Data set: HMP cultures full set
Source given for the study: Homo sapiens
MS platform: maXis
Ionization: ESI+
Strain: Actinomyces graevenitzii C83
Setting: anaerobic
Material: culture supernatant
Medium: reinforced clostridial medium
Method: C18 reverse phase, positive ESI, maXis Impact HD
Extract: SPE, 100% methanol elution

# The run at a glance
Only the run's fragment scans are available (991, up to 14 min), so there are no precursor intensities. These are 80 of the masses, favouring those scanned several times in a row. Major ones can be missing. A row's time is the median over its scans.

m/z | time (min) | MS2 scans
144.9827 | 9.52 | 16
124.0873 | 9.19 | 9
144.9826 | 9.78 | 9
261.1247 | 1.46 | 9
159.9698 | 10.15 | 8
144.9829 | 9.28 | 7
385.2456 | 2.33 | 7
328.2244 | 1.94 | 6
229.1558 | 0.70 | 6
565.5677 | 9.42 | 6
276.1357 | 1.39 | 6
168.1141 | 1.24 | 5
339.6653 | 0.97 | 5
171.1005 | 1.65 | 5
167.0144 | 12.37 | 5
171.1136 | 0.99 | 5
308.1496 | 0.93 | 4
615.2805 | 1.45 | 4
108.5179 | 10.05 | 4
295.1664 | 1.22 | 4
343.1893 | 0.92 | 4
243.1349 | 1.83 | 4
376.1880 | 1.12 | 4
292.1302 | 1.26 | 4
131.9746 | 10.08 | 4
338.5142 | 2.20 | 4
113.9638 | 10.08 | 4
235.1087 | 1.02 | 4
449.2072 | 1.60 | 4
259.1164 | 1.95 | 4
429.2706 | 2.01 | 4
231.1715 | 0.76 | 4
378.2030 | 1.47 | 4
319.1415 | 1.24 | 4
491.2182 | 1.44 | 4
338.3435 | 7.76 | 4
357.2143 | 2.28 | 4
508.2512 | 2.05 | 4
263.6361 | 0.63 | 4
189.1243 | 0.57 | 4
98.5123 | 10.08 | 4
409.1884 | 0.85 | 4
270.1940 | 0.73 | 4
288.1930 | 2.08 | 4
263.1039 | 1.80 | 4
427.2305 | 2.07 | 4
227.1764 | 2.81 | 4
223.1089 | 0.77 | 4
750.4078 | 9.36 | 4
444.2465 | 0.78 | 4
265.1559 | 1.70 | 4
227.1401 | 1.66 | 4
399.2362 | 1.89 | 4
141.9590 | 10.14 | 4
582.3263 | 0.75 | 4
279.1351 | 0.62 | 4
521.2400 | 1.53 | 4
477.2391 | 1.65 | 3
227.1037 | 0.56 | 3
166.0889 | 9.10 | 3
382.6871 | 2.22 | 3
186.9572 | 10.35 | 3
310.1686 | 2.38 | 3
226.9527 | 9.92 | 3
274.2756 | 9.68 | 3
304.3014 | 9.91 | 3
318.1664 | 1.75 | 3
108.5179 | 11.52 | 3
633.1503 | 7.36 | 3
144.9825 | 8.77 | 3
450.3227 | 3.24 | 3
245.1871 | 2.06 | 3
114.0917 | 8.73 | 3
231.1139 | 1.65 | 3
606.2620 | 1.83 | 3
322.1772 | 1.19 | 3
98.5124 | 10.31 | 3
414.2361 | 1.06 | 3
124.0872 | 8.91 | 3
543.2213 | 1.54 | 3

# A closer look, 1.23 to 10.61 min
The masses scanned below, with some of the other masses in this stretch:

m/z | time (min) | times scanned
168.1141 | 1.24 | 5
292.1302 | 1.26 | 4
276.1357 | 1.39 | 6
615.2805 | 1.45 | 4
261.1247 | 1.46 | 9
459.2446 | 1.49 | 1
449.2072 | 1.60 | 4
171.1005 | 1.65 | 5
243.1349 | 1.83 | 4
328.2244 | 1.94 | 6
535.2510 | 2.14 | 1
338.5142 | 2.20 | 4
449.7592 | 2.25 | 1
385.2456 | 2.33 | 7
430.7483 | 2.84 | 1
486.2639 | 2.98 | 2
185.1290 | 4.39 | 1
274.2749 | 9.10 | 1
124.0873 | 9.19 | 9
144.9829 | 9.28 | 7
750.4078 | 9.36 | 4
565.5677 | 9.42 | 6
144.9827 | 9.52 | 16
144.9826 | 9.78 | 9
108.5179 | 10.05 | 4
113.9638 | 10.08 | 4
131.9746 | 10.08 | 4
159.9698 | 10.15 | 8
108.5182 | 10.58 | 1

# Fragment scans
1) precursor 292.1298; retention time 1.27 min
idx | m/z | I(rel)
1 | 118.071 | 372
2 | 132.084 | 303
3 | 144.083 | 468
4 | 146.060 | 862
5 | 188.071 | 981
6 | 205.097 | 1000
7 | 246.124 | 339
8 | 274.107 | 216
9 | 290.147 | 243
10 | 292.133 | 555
Likely formula C14H17N3O4 ([M+H]+, ion C14H18N3O4+). Confidence 0.98.
Fragment ions:
  m/z 292.133 C14H18N3O4+ precursor
  m/z 246.124 C13H16N3O2+ (CH2O2 lost)
  m/z 205.097 C11H13N2O2+ (C3H5NO2 lost)
  m/z 188.071 C11H10NO2+
  m/z 146.060 C9H8NO+
Ranked candidates for C14H17N3O4 [M+H]+:
  NC(CO)C(=O)NC(Cc1c[nH]c2ccccc12)C(=O)O (0.29)
  something else (0.71)

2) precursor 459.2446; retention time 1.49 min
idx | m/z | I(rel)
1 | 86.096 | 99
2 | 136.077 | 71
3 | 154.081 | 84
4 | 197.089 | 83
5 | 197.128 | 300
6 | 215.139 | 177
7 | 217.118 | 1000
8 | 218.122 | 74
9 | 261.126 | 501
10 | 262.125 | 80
Likely formula C20H34N4O8 ([M+H]+, ion C20H35N4O8+). Confidence 0.95. Likely class: Polypeptides.
Fragment ions:
  m/z 217.118 C9H17N2O4+
  m/z 215.139 C10H19N2O3+
  m/z 197.089 C4H13N4O5+
  m/z 136.077 C8H10NO+
  m/z 86.096 C5H12N+
Ranked candidates for C20H34N4O8 [M+H]+:
  CCC(C)C(NC(=O)C(N)CCC(=O)O)C(=O)N1CCCC1C(=O)NC(C(=O)O)C(C)O (in silico) (0.09)
  CC(C)CC(NC(=O)C(N)CCC(=O)O)C(=O)N1CCCC1C(=O)NC(C(=O)O)C(C)O (in silico) (0.06)
  something else (0.85)

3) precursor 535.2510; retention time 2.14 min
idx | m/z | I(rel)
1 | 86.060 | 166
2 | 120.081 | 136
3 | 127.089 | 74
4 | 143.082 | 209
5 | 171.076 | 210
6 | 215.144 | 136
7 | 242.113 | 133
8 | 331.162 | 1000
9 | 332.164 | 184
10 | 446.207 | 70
Likely formula C24H34N6O8 ([M+H]+, ion C24H35N6O8+). Confidence 0.91.
Fragment ions:
  m/z 331.162 C13H23N4O6+
  m/z 242.113 C10H16N3O4+
  m/z 215.144 C15H19O+
  m/z 171.076 C5H9N5O2+•
  m/z 143.082 C6H11N2O2+
  m/z 120.081 C8H10N+
  m/z 86.060 C4H8NO+

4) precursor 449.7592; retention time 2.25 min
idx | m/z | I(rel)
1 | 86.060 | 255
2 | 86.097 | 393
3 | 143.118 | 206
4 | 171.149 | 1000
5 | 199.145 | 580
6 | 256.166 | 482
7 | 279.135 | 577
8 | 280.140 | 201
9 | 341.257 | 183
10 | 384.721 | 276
Small ions: 86.097 C5H12N+, 86.060 C4H8NO+. Possible markers: 86.097 (leucine or isoleucine immonium).

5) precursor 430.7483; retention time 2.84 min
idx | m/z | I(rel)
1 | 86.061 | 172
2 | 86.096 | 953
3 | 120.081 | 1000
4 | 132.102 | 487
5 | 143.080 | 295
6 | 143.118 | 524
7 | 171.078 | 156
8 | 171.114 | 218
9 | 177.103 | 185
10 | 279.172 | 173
Small ions: 120.081 C8H10N+, 86.096 C5H12N+, 86.061 C4H8NO+. Possible markers: 120.081 (phenylalanine immonium), 86.096 (leucine or isoleucine immonium).

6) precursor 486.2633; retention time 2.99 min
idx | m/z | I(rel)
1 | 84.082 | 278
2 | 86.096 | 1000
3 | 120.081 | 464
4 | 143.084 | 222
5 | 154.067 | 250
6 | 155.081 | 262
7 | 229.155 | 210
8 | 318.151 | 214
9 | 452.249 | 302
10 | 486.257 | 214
Small ions: 120.081 C8H10N+, 86.096 C5H12N+, 84.082 C5H10N+. Possible markers: 120.081 (phenylalanine immonium), 86.096 (leucine or isoleucine immonium), 84.082 (lysine or pipecolate immonium).

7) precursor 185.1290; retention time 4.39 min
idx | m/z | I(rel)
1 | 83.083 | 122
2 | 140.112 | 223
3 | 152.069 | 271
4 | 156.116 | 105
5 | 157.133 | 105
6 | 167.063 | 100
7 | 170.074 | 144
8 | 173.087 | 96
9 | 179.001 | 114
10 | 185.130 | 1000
Ion formula probably C9H17N2O2+. This scan alone may not settle the call.

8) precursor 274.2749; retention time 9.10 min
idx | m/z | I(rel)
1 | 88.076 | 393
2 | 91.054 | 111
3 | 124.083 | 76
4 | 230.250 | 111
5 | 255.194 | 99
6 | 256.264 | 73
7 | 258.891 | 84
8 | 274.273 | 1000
The ion is C16H36NO2+. Confidence 0.98.
Fragment ions:
  m/z 274.273 C16H36NO2+ precursor
  m/z 256.264 C16H34NO+ (H2O lost)
  m/z 230.250 C14H32NO+ (C2H4O lost)
  m/z 88.076 C4H10NO+

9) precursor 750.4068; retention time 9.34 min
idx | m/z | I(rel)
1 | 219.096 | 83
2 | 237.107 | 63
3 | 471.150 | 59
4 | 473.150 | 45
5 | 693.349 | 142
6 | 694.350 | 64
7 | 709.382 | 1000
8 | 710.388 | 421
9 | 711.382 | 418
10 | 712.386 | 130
Level 4: C42H50F2N9O2+.
Fragment ions:
  m/z 709.382 C40H47F2N8O2+ (C2H3N lost)
  m/z 693.349 C39H43F2N8O2+ (C3H7N lost)
  m/z 237.107 C17H14F+
  m/z 219.096 C9H13F2N2O2+

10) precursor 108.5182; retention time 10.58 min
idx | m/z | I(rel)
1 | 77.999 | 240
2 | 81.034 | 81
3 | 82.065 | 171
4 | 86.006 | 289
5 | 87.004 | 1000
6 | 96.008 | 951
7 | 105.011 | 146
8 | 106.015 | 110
Unknown.

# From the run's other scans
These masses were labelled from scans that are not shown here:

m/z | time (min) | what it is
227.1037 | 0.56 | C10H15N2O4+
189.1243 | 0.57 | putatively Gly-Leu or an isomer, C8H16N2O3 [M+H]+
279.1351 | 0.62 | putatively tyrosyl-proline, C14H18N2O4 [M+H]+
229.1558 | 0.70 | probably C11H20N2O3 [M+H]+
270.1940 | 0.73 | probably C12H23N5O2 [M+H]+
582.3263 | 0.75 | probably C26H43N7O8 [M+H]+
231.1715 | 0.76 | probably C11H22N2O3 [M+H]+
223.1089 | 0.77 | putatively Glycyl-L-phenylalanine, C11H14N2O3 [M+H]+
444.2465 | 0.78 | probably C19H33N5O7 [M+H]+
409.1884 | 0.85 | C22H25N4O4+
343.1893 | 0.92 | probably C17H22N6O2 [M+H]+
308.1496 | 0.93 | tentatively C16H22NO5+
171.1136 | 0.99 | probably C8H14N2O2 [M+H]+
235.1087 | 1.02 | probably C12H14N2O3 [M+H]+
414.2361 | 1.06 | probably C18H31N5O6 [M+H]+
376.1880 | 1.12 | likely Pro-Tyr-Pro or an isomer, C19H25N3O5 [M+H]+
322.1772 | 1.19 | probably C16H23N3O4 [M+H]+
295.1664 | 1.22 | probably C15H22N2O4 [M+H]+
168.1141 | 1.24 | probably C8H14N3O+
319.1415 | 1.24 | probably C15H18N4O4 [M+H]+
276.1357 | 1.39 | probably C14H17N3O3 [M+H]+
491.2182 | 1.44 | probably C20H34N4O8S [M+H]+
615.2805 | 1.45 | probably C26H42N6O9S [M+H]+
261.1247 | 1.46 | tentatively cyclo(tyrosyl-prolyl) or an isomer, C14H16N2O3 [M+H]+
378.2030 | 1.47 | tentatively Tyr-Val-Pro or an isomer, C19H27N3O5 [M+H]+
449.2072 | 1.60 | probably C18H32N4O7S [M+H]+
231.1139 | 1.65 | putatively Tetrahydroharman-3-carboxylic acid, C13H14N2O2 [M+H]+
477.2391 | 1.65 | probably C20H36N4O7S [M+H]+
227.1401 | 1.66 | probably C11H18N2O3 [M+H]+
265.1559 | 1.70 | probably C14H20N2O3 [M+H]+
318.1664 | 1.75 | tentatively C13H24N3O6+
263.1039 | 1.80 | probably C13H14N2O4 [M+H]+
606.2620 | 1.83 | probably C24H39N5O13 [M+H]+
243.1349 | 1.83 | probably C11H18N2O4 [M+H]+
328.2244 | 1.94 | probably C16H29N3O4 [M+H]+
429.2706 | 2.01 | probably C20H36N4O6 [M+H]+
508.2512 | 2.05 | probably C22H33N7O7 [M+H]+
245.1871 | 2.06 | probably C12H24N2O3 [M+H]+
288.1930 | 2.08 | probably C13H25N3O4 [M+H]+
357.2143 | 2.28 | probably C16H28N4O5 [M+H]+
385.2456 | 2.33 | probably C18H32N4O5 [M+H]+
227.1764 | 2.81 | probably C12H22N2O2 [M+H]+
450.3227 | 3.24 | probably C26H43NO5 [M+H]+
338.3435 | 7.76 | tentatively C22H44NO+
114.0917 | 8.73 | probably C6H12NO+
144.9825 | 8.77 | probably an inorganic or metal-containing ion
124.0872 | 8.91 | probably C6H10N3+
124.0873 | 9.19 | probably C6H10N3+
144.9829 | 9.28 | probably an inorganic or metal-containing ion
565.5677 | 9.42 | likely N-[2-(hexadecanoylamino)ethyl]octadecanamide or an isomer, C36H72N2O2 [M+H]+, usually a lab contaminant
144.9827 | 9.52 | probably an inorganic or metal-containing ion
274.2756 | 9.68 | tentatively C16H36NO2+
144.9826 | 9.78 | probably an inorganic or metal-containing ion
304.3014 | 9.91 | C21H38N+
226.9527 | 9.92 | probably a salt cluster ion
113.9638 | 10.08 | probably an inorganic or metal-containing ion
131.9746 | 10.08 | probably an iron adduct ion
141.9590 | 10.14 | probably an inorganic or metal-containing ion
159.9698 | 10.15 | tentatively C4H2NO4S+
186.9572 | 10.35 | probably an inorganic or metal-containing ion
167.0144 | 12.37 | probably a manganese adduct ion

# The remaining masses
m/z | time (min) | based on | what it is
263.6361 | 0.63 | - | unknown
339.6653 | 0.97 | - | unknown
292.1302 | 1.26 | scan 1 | probably C14H17N3O4 [M+H]+
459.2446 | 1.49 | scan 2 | probably C20H34N4O8 [M+H]+
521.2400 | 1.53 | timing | probably [2M+H]+ of the molecule that gives 261.1247 (tentatively cyclo(tyrosyl-prolyl) or an isomer)
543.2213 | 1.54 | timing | probably [2M+Na]+ of the molecule that gives 261.1247 (tentatively cyclo(tyrosyl-prolyl) or an isomer)
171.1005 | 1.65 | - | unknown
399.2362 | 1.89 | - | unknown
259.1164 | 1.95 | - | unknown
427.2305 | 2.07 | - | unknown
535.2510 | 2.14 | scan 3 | probably C24H34N6O8 [M+H]+
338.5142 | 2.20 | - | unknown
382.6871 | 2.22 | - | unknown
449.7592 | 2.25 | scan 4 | unknown
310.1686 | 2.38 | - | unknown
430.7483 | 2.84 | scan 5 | unknown
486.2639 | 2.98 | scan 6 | unknown
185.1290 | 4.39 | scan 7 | tentatively C9H17N2O2+
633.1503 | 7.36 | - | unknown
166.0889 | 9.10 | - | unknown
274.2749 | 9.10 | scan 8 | C16H36NO2+
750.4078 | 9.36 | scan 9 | C42H50F2N9O2+
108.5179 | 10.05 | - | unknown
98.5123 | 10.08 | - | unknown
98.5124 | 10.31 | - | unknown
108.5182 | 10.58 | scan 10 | unknown
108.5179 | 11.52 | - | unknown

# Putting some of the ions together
- At 1.46 min, 3 masses probably come from one molecule, tentatively cyclo(tyrosyl-prolyl) or an isomer (C14H16N2O3): 261.1247 [M+H]+, 521.2400 [2M+H]+ and 543.2213 [2M+Na]+.